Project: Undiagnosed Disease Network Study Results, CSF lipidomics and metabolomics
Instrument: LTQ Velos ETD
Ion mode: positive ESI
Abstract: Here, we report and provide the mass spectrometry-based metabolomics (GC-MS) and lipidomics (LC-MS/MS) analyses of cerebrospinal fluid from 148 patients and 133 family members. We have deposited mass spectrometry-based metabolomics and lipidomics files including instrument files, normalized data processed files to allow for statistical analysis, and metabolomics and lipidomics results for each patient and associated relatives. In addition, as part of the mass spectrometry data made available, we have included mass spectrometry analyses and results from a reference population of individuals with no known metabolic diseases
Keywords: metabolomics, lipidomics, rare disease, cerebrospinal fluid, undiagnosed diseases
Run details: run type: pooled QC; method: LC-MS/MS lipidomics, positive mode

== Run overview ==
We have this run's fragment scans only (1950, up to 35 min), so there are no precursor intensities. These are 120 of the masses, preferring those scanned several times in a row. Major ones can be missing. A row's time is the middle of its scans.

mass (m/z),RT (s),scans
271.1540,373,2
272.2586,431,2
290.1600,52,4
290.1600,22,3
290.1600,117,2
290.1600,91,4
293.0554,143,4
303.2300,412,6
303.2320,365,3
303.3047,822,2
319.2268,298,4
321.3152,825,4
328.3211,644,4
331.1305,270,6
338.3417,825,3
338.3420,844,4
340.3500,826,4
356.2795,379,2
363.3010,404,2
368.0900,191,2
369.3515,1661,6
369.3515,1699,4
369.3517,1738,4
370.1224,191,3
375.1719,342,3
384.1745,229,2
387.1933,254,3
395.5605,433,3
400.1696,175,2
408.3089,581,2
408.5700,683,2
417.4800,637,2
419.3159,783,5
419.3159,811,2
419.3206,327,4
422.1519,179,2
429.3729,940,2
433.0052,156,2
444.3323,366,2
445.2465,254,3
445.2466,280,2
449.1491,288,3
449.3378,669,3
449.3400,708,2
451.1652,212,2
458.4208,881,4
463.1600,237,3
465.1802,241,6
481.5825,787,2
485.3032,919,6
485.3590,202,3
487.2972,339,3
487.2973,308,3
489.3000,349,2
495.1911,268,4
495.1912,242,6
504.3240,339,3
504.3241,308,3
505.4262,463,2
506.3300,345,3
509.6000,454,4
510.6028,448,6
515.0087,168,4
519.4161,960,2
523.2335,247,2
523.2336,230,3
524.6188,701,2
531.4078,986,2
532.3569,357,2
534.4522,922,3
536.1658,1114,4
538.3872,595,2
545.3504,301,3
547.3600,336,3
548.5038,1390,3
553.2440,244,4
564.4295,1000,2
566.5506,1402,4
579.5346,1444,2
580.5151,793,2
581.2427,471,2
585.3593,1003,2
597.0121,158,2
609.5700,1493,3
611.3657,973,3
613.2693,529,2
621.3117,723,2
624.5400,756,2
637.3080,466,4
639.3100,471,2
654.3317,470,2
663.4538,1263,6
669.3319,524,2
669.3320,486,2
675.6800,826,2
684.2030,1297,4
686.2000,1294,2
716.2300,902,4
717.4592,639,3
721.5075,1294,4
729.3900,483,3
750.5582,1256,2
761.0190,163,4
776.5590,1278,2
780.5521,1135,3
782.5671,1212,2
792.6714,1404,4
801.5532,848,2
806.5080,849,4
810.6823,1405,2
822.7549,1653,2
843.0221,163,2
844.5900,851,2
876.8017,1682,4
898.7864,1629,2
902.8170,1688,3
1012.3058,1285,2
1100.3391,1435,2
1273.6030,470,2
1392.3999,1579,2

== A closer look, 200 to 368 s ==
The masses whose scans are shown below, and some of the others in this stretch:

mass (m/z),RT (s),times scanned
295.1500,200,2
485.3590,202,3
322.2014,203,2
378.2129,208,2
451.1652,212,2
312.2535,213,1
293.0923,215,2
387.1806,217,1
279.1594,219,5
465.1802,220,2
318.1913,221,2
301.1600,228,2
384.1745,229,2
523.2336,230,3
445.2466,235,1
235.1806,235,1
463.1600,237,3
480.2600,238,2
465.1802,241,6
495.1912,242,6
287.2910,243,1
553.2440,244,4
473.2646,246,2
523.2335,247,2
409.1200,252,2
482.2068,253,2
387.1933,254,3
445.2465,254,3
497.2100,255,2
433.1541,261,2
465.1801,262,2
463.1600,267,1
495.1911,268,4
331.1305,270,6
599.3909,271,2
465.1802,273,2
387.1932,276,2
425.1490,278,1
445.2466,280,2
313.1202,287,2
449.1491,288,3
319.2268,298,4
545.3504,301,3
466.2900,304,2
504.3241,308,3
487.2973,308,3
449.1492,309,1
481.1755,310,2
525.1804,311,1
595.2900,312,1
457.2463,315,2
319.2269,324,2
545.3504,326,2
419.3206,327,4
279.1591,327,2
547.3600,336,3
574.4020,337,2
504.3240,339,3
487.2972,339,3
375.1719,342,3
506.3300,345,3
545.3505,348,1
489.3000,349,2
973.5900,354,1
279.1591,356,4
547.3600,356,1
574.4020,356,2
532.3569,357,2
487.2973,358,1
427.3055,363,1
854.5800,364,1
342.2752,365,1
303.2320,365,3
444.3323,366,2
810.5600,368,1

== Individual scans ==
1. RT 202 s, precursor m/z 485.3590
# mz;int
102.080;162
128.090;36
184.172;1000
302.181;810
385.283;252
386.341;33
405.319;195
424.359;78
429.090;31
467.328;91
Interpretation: The ion is C26H49N2O6+. This scan alone may not settle the call.

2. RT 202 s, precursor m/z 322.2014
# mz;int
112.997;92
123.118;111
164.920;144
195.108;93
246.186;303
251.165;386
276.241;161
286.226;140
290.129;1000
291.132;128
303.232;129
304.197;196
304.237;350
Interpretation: The ion is C18H28NO4+. This scan alone may not settle the call.

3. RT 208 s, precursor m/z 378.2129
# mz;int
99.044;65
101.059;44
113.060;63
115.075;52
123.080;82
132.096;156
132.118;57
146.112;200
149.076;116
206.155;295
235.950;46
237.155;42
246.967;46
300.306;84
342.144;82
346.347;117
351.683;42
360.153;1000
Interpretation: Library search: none. Formula: undetermined. Low-mass fragments fit 123.080 C8H11O+, 115.075 C6H11O2+, 113.060 C6H9O2+, 99.044 C5H7O2+.

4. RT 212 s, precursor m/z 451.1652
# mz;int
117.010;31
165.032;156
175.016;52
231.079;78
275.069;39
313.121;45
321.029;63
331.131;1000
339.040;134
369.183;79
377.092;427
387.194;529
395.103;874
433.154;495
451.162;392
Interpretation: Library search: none. Candidate ion formulas, none certain: C19H33O8P2+, score 0.67; C24H29NaO5P+, score 0.08. The first would be C19H32O8P2 as [M+H]+. If C19H33O8P2+: peaks explained: 433.154 C19H31O7P2+, 395.103 C15H25O8P2+, 377.092 C15H23O7P2+, 369.183 C19H30O5P+, 339.040 C11H17O8P2+, 321.029 C11H15O7P2+, 313.121 C15H22O5P+, 231.079 C10H16O4P+, 175.016 C6H8O4P+, 165.032 C5H10O4P+. Precursor loses H2O to 433.154, C4H8 to 395.103.

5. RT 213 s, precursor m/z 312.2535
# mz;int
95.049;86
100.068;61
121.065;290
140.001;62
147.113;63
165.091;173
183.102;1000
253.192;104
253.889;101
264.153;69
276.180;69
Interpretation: [M+NH4]+ of C18H30O3; a weak lead is NP-40, CC(C)(C)CC(C)(C)c1ccc(OCCOCCO)cc1 or something close to it.
Peaks:
  95.049 = C6H7O+
  121.065 = C8H9O+
  165.091 = C10H13O2+
  183.102 = C10H15O3+ (loss of C8H19N)
Structure candidates for C18H30O3 [M+NH4]+, most likely first:
  NP-40, CC(C)(C)CC(C)(C)c1ccc(OCCOCCO)cc1 (0.43)
  none of these (0.57)

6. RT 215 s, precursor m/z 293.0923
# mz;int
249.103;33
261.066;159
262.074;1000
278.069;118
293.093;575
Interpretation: Ion C17H13N2O3+, likely [M+H]+ of C17H12N2O3; structure open.
Peaks:
  261.066 = C16H9N2O2+ (loss of CH4O)
  262.074 = C16H10N2O2+•
  278.069 = C16H10N2O3+•
  293.093 = C17H13N2O3+ (precursor)
Structure candidates for C17H12N2O3 [M+H]+, most likely first:
  COn1c(O)c(C2=Nc3ccccc3C2=O)c2ccccc21 (in silico) (0.14)
  COn1c(O)c(C2=c3ccccc3=NC2=O)c2ccccc21 (in silico) (0.08)
  none of these (0.78)

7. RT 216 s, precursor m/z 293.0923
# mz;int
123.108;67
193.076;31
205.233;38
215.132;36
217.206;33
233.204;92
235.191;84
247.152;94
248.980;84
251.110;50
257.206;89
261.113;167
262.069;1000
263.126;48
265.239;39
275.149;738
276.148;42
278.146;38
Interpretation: The ion is C17H13N2O3+. This scan alone may not settle the call.

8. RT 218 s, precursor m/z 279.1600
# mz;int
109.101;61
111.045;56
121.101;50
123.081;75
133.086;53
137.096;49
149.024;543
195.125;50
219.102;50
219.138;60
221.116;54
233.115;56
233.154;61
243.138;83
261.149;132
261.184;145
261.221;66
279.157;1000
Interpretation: Best ion formula, uncertain: C16H23O4+. Likely class: Benzene and substituted derivatives.
Peaks:
  109.101 = C8H13+ (loss of C8H10O4)
  111.045 = C6H7O2+ (loss of C10H16O2)
  121.101 = C9H13+ (loss of C7H10O4)
  123.081 = C8H11O+ (loss of C8H12O3)
  137.096 = C9H13O+ (loss of C7H10O3)
  149.024 = C8H5O3+ (loss of C8H18O)
  219.102 = C13H15O3+ (loss of C3H8O)
  219.138 = C14H19O2+ (loss of C2H4O2)
  233.154 = C15H21O2+ (loss of CH2O2)
  243.138 = C16H19O2+ (loss of 2 H2O)
  261.149 = C16H21O3+ (loss of H2O)
  279.157 = C16H23O4+ (precursor)
Structure candidates for C16H22O4 [M+H]+, most likely first:
  Dibutyl phthalate, CCCCOC(=O)c1ccccc1C(=O)OCCCC (0.20)
  none of these (0.80)

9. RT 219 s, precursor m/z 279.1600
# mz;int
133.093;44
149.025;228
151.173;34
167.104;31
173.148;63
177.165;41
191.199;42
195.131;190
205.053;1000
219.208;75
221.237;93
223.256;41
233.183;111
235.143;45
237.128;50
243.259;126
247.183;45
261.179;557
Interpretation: The ion is C16H23O4+. This scan alone may not settle the call. Some main peaks are unassigned, so the spectrum may be mixed.

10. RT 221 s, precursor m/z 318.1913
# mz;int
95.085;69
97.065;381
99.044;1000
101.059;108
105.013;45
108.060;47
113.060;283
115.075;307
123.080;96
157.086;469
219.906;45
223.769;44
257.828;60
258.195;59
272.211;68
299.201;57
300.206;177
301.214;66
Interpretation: Ion C15H28NO6+, likely [M+NH4]+ of C15H24O6; structure open.
Peaks:
  95.085 = C7H11+
  97.065 = C6H9O+
  99.044 = C5H7O2+
  101.059 = C5H9O2+
  113.060 = C6H9O2+
  115.075 = C6H11O2+
  123.080 = C8H11O+ (loss of C7H17NO5)
  157.086 = C8H13O3+ (loss of C7H15NO3)

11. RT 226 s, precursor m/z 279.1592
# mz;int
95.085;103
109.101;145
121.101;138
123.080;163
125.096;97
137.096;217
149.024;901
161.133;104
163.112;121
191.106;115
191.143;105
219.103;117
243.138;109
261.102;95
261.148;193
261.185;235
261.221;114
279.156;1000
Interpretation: Ion C16H23O4+, likely [M+H]+ of C16H22O4; structure open. Likely class: Benzene and substituted derivatives.
Peaks:
  95.085 = C7H11+ (loss of C9H12O4)
  109.101 = C8H13+ (loss of C8H10O4)
  121.101 = C9H13+ (loss of C7H10O4)
  123.080 = C8H11O+ (loss of C8H12O3)
  125.096 = C8H13O+ (loss of C8H10O3)
  137.096 = C9H13O+ (loss of C7H10O3)
  149.024 = C8H5O3+ (loss of C8H18O)
  161.133 = C12H17+ (loss of C4H6O4)
  163.112 = C11H15O+ (loss of C5H8O3)
  191.106 = C12H15O2+ (loss of C4H8O2)
  191.143 = C13H19O+ (loss of C3H4O3)
  219.103 = C13H15O3+ (loss of C3H8O)
  243.138 = C16H19O2+ (loss of 2 H2O)
  279.156 = C16H23O4+ (precursor)

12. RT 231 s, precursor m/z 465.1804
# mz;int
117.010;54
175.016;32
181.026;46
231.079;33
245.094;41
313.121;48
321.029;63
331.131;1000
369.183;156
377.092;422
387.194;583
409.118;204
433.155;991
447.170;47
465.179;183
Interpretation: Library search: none. Candidate ion formulas, none certain: C20H35O8P2+, score 0.80. The first would be C20H34O8P2 as [M+H]+. If C20H35O8P2+: fragment formulas: 447.170 C20H33O7P2+, 433.155 C19H31O7P2+, 409.118 C16H27O8P2+, 377.092 C15H23O7P2+, 369.183 C19H30O5P+, 321.029 C11H15O7P2+, 313.121 C15H22O5P+, 245.094 C11H18O4P+, 181.026 C5H10O5P+. Precursor loses CH4O to 433.155, C4H8 to 409.118.

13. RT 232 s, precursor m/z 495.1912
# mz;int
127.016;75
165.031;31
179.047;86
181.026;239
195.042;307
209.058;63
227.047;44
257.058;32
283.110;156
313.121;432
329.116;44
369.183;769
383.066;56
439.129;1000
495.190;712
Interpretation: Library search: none. Candidate ion formulas, none certain: C21H37O9P2+, score 0.84. The first would be C21H36O9P2 as [M+H]+. If C21H37O9P2+: fragment formulas: 439.129 C17H29O9P2+, 383.066 C13H21O9P2+, 369.183 C19H30O5P+, 329.116 C15H22O6P+, 313.121 C15H22O5P+, 283.110 C14H20O4P+, 227.047 C10H12O4P+, 209.058 C7H14O5P+, 195.042 C6H12O5P+, 181.026 C5H10O5P+, 179.047 C6H12O4P+, 127.016 C2H8O4P+. Precursor loses C4H8 to 439.129.

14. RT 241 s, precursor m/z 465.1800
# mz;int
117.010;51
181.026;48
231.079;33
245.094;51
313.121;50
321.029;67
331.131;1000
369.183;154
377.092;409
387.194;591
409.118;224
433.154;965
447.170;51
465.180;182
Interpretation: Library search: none. Candidate ion formulas, none certain: C20H35O8P2+, score 0.81. The first would be C20H34O8P2 as [M+H]+. If C20H35O8P2+: assigned product ions: 447.170 C20H33O7P2+, 433.154 C19H31O7P2+, 409.118 C16H27O8P2+, 377.092 C15H23O7P2+, 369.183 C19H30O5P+, 321.029 C11H15O7P2+, 313.121 C15H22O5P+, 245.094 C11H18O4P+, 181.026 C5H10O5P+. Precursor loses CH4O to 433.154, C4H8 to 409.118.

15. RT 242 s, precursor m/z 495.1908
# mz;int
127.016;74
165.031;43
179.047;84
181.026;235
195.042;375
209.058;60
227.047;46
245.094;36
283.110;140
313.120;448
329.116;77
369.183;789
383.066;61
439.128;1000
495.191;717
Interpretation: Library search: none. Candidate ion formulas, none certain: C21H37O9P2+, score 0.84. The first would be C21H36O9P2 as [M+H]+. If C21H37O9P2+: assigned ions: 439.128 C17H29O9P2+, 383.066 C13H21O9P2+, 369.183 C19H30O5P+, 329.116 C15H22O6P+, 313.120 C15H22O5P+, 283.110 C14H20O4P+, 227.047 C10H12O4P+, 209.058 C7H14O5P+, 195.042 C6H12O5P+, 181.026 C5H10O5P+, 179.047 C6H12O4P+, 165.031 C5H10O4P+, 127.016 C2H8O4P+. Precursor loses C4H8 to 439.128.

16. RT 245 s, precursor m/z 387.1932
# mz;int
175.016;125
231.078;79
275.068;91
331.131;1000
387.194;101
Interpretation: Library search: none. Candidate ion formulas, none certain: C19H32O6P+, score 0.61; C24H28NaO3+, score 0.09. If C19H32O6P+: fragments: 331.131 C15H24O6P+, 275.068 C11H16O6P+, 231.078 C10H16O4P+, 175.016 C6H8O4P+. Precursor loses C4H8 to 331.131.

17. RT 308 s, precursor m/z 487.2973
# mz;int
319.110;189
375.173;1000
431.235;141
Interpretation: [M+H]+ of C29H43O4P; best candidate, uncertain: CC(C)(C)c1cc2c(c(C(C)(C)C)c1)OP(=O)(O)Oc1c(cc(C(C)(C)C)cc1C(C)(C)C)C2. Likely class: Organic phosphoric acids and derivatives.
Peaks:
  319.110 = C17H20O4P+ (loss of C12H24)
  375.173 = C21H28O4P+ (loss of C8H16)
  431.235 = C25H36O4P+ (loss of C4H8)
Structure candidates for C29H43O4P [M+H]+, most likely first:
  CC(C)(C)c1cc2c(c(C(C)(C)C)c1)OP(=O)(O)Oc1c(cc(C(C)(C)C)cc1C(C)(C)C)C2 (0.54)
  CC(C)(C)c1ccc2c(C(C)(C)C)c1Cc1c(C(C)(C)C)ccc(c1C(C)(C)C)OP(=O)(O)O2 (0.04)
  COP1(=O)Oc2c(cc(C(C)(C)C)cc2C(C)(C)C)-c2cc(C(C)(C)C)cc(C(C)(C)C)c2O1 (0.04)
  CC(C)(C)c1cc2c(c(C(C)(C)C)c1)Cc1c(cc(C(C)(C)C)cc1C(C)(C)C)OP(=O)(O)O2 (0.04)
  none of these (0.34)

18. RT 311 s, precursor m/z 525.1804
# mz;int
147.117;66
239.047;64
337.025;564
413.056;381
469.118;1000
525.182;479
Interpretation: Best ion formula, uncertain: C25H35O8P2+.
Peaks:
  147.117 = C11H15+
  239.047 = C11H12O4P+
  337.025 = C11H15O8P2+ (loss of C14H20)
  413.056 = C17H19O8P2+ (loss of C8H16)
  469.118 = C21H27O8P2+ (loss of C4H8)
  525.182 = C25H35O8P2+ (precursor)
Structure candidates for C25H34O8P2 [M+H]+, most likely first:
  CC(C)(C)c1ccc(OP2(=O)OCC3(COP(=O)(Oc4ccccc4)OC3)CO2)c(C(C)(C)C)c1 (in silico) (0.13)
  none of these (0.87)

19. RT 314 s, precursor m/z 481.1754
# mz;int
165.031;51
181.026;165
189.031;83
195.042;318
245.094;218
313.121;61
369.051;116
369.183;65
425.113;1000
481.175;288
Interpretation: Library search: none. Candidate ion formulas, none certain: C20H35O9P2+, score 0.46; C25H31NaO6P+, score 0.21. Precursor loses C4H8 to 425.113.

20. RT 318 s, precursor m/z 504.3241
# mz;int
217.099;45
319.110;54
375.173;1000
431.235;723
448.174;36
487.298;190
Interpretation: Comes out with scan 17, and together they fit one molecule, C29H43O4P, as [M+H]+ there and [M+NH4]+ here. So this ion is probably C29H47NO4P+.
Peaks:
  217.099 = C10H18O3P+
  319.110 = C17H20O4P+ (loss of C12H27N)
  375.173 = C21H28O4P+ (loss of C8H19N)
  431.235 = C25H36O4P+ (loss of C4H11N)
  487.298 = C29H44O4P+ (loss of NH3)
Structure candidates for C29H43O4P [M+NH4]+, most likely first:
  CC(C)(C)c1cc2c(c(C(C)(C)C)c1)OP(=O)(O)Oc1c(cc(C(C)(C)C)cc1C(C)(C)C)C2 (0.47)
  none of these (0.53)

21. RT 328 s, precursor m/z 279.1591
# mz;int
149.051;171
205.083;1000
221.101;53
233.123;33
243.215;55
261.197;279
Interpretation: Best ion formula, uncertain: C16H23O4+. This scan alone may not settle the call. Some main peaks are unassigned, so the spectrum may be mixed.

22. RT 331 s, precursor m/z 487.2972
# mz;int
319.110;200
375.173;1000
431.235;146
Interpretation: [M+H]+ of C29H43O4P; best candidate, uncertain: CC(C)(C)c1cc2c(c(C(C)(C)C)c1)OP(=O)(O)Oc1c(cc(C(C)(C)C)cc1C(C)(C)C)C2. Likely class: Organic phosphoric acids and derivatives.
Peaks:
  319.110 = C17H20O4P+ (loss of C12H24)
  375.173 = C21H28O4P+ (loss of C8H16)
  431.235 = C25H36O4P+ (loss of C4H8)
Structure candidates for C29H43O4P [M+H]+, most likely first:
  CC(C)(C)c1cc2c(c(C(C)(C)C)c1)OP(=O)(O)Oc1c(cc(C(C)(C)C)cc1C(C)(C)C)C2 (0.54)
  CC(C)(C)c1ccc2c(C(C)(C)C)c1Cc1c(C(C)(C)C)ccc(c1C(C)(C)C)OP(=O)(O)O2 (0.04)
  COP1(=O)Oc2c(cc(C(C)(C)C)cc2C(C)(C)C)-c2cc(C(C)(C)C)cc(C(C)(C)C)c2O1 (0.04)
  CC(C)(C)c1cc2c(c(C(C)(C)C)c1)Cc1c(cc(C(C)(C)C)cc1C(C)(C)C)OP(=O)(O)O2 (0.04)
  none of these (0.34)

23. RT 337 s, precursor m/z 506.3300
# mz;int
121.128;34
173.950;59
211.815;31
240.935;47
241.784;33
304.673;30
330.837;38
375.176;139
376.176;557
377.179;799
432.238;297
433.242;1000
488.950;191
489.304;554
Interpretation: Best ion formula, uncertain: C29H47NO4P+. What was isolated is the M+2 isotope of that ion.

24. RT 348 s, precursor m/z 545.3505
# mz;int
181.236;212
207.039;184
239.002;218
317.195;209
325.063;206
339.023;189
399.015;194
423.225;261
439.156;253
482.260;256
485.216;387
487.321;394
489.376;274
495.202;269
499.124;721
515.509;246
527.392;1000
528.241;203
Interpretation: Best ion formula, uncertain: C31H50N2O4P+. This ion alone may not settle the call. Some main peaks are unassigned, so the spectrum may be mixed.

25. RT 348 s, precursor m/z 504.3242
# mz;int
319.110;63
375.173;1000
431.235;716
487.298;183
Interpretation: This mass peaks at the same time as that of scan 22, and the two masses fit one molecule, C29H43O4P, as [M+H]+ there and [M+NH4]+ here. That would make the ion C29H47NO4P+.
Peaks:
  319.110 = C17H20O4P+ (loss of C12H27N)
  375.173 = C21H28O4P+ (loss of C8H19N)
  431.235 = C25H36O4P+ (loss of C4H11N)
  487.298 = C29H44O4P+ (loss of NH3)
Structure candidates for C29H43O4P [M+NH4]+, most likely first:
  CC(C)(C)c1cc2c(c(C(C)(C)C)c1)OP(=O)(O)Oc1c(cc(C(C)(C)C)cc1C(C)(C)C)C2 (0.47)
  none of these (0.53)

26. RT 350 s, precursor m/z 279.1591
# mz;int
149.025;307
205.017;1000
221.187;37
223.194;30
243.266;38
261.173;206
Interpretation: The ion is C16H23O4+. This scan alone may not settle the call. Some main peaks are unassigned, so the spectrum may be mixed.

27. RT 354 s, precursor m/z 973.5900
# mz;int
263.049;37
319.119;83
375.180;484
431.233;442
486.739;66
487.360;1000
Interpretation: Best ion formula, uncertain: C58H87O8P2+. This scan alone may not settle the call.

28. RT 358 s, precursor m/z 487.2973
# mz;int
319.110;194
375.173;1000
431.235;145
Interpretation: [M+H]+ of C29H43O4P; best candidate, uncertain: CC(C)(C)c1cc2c(c(C(C)(C)C)c1)OP(=O)(O)Oc1c(cc(C(C)(C)C)cc1C(C)(C)C)C2. Likely class: Organic phosphoric acids and derivatives.
Peaks:
  319.110 = C17H20O4P+ (loss of C12H24)
  375.173 = C21H28O4P+ (loss of C8H16)
  431.235 = C25H36O4P+ (loss of C4H8)
Structure candidates for C29H43O4P [M+H]+, most likely first:
  CC(C)(C)c1cc2c(c(C(C)(C)C)c1)OP(=O)(O)Oc1c(cc(C(C)(C)C)cc1C(C)(C)C)C2 (0.54)
  CC(C)(C)c1ccc2c(C(C)(C)C)c1Cc1c(C(C)(C)C)ccc(c1C(C)(C)C)OP(=O)(O)O2 (0.04)
  COP1(=O)Oc2c(cc(C(C)(C)C)cc2C(C)(C)C)-c2cc(C(C)(C)C)cc(C(C)(C)C)c2O1 (0.04)
  CC(C)(C)c1cc2c(c(C(C)(C)C)c1)Cc1c(cc(C(C)(C)C)cc1C(C)(C)C)OP(=O)(O)O2 (0.04)
  none of these (0.34)

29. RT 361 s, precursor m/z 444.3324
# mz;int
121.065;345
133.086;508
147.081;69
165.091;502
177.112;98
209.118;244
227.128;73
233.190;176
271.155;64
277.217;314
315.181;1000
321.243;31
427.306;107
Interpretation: Likely CC(C)(C)CC(C)(C)c1ccc(OCCOCCOCCOCCOCCO)cc1 (C24H42O6, [M+NH4]+). Likely class: Benzene and substituted derivatives.
Peaks:
  121.065 = C8H9O+
  147.081 = C10H11O+
  165.091 = C10H13O2+
  209.118 = C12H17O3+
  227.128 = C12H19O4+
  233.190 = C16H25O+ (*CCOc1ccc(C(C)(C)CC(C)(C)C)cc1)
  271.155 = C14H23O5+ (loss of C10H23NO)
  315.181 = C16H27O6+ (*c1ccc(OCCOCCOCCOCCOCCO)cc1)
  427.306 = C24H43O6+ (loss of NH3)
Structure candidates for C24H42O6 [M+NH4]+, most likely first:
  CC(C)(C)CC(C)(C)c1ccc(OCCOCCOCCOCCOCCO)cc1 (0.71)
  CCCCCC(C)(C)c1ccc(OCCOCCOCCOCCOCCO)cc1 (0.04)
  none of these (0.25)

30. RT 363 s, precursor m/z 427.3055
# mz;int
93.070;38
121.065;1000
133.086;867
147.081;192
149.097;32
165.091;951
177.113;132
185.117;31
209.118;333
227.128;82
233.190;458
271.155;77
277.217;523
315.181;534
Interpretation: Appears at about the same time as scan 29, and together they fit one molecule, C24H42O6, as [M+NH4]+ there and [M+H]+ here. [M+H]+ of C24H42O6; best candidate, uncertain: CC(C)(C)CC(C)(C)c1ccc(OCCOCCOCCOCCOCCO)cc1. Likely class: Benzene and substituted derivatives.
Peaks:
  121.065 = C8H9O+
  147.081 = C10H11O+
  165.091 = C10H13O2+
  209.118 = C12H17O3+
  227.128 = C12H19O4+
  233.190 = C16H25O+ (loss of C8H18O5)
  271.155 = C14H23O5+ (loss of C10H20O)
  277.217 = C18H29O2+ (loss of C6H14O4)
  315.181 = C16H27O6+ (loss of C8H16)
Structure candidates for C24H42O6 [M+H]+, most likely first:
  CC(C)(C)CC(C)(C)c1ccc(OCCOCCOCCOCCOCCO)cc1 (0.69)
  CCCCCC(C)(C)c1ccc(OCCOCCOCCOCCOCCO)cc1 (0.04)
  none of these (0.27)

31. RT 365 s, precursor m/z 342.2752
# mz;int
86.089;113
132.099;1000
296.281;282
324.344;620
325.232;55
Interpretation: The ion is C18H36N3O3+. This scan alone may not settle the call.

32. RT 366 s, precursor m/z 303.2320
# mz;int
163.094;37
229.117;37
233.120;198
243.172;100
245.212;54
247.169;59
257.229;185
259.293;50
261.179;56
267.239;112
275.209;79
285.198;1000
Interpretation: Best ion formula, uncertain: C20H31O2+. Some main peaks are unassigned, so the spectrum may be mixed.

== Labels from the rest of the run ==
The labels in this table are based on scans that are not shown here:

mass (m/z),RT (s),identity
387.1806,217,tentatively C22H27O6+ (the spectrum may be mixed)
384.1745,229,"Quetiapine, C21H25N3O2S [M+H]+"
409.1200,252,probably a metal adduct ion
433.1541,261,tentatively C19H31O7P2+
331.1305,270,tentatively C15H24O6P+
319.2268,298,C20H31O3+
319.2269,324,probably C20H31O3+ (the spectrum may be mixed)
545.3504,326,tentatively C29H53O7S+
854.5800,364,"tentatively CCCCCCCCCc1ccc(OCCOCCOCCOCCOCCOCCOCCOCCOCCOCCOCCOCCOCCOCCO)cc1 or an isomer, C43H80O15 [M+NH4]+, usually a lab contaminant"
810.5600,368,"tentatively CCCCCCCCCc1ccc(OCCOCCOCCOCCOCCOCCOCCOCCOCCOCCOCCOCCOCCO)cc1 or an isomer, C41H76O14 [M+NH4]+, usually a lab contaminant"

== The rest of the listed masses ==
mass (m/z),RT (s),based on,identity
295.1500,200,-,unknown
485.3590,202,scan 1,probably C26H49N2O6+
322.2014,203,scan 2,probably C18H28NO4+
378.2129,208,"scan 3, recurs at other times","unknown (perhaps background, or a peak's tail)"
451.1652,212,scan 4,unknown
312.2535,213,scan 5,"tentatively NP-40 or an isomer, C18H30O3 [M+NH4]+, usually a lab contaminant"
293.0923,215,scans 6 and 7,probably C17H12N2O3 [M+H]+
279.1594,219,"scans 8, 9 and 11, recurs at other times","probably C16H22O4 [M+H]+ (perhaps background, or a peak's tail)"
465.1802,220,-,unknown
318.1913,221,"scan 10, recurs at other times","probably C15H24O6 [M+NH4]+ (perhaps background, or a peak's tail)"
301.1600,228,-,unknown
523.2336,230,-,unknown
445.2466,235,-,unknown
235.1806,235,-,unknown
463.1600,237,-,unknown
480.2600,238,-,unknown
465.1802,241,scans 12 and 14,unknown
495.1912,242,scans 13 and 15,unknown
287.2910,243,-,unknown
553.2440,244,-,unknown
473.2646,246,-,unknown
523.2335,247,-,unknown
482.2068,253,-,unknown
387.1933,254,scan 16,unknown
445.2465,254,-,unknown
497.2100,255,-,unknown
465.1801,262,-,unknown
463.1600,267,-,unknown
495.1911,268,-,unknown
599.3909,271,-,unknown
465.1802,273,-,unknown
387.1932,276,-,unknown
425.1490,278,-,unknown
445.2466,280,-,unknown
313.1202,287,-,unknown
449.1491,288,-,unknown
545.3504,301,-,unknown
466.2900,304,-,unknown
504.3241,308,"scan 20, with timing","probably [M+NH4]+ of the molecule that gives 487.2973 (C29H43O4P), usually a lab contaminant"
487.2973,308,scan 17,"tentatively CC(C)(C)c1cc2c(c(C(C)(C)C)c1)OP(=O)(O)Oc1c(cc(C(C)(C)C)cc1C(C)(C)C)C2, C29H43O4P [M+H]+, usually a lab contaminant"
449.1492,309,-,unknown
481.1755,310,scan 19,unknown
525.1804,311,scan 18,tentatively C25H35O8P2+
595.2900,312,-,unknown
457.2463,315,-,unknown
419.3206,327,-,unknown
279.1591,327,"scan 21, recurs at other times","tentatively C16H23O4+ (the spectrum may be mixed) (perhaps background, or a peak's tail)"
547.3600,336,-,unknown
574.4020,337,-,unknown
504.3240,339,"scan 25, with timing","probably [M+NH4]+ of the molecule that gives 487.2972 (C29H43O4P), usually a lab contaminant"
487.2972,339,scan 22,"tentatively CC(C)(C)c1cc2c(c(C(C)(C)C)c1)OP(=O)(O)Oc1c(cc(C(C)(C)C)cc1C(C)(C)C)C2, C29H43O4P [M+H]+, usually a lab contaminant"
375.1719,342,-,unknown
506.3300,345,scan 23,perhaps an isotope peak of C29H47NO4P+
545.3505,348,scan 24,tentatively C31H50N2O4P+ (the spectrum may be mixed)
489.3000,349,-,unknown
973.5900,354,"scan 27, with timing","probably [2M+H]+ of the molecule that gives 487.2973 (C29H43O4P), usually a lab contaminant"
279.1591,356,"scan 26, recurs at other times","probably C16H23O4+ (the spectrum may be mixed) (perhaps background, or a peak's tail)"
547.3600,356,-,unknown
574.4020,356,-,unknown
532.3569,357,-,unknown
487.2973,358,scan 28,"tentatively CC(C)(C)c1cc2c(c(C(C)(C)C)c1)OP(=O)(O)Oc1c(cc(C(C)(C)C)cc1C(C)(C)C)C2, C29H43O4P [M+H]+, usually a lab contaminant"
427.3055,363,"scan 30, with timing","probably [M+H]+ of the molecule that gives 444.3323 (likely CC(C)(C)CC(C)(C)c1ccc(OCCOCCOCCOCCOCCO)cc1), usually a lab contaminant"
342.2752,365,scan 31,probably C18H36N3O3+
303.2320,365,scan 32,tentatively C20H31O2+ (the spectrum may be mixed)
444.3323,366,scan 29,"likely CC(C)(C)CC(C)(C)c1ccc(OCCOCCOCCOCCOCCO)cc1, C24H42O6 [M+NH4]+, usually a lab contaminant"

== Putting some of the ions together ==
- At 308 s, 2 masses probably come from one molecule, tentatively CC(C)(C)c1cc2c(c(C(C)(C)C)c1)OP(=O)(O)Oc1c(cc(C(C)(C)C)cc1C(C)(C)C)C2 (C29H43O4P), usually a lab contaminant: 487.2973 [M+H]+ and 504.3241 [M+NH4]+.
- At 339 s, 2 masses probably come from one molecule, tentatively CC(C)(C)c1cc2c(c(C(C)(C)C)c1)OP(=O)(O)Oc1c(cc(C(C)(C)C)cc1C(C)(C)C)C2 (C29H43O4P), usually a lab contaminant: 487.2972 [M+H]+ and 504.3240 [M+NH4]+.
- At 358 s, 2 masses probably come from one molecule, tentatively CC(C)(C)c1cc2c(c(C(C)(C)C)c1)OP(=O)(O)Oc1c(cc(C(C)(C)C)cc1C(C)(C)C)C2 (C29H43O4P), usually a lab contaminant: 487.2973 [M+H]+ and 973.5900 [2M+H]+.
- At 366 s, 2 masses probably come from one molecule, likely CC(C)(C)CC(C)(C)c1ccc(OCCOCCOCCOCCOCCO)cc1 (C24H42O6), usually a lab contaminant: 444.3323 [M+NH4]+ and 427.3055 [M+H]+.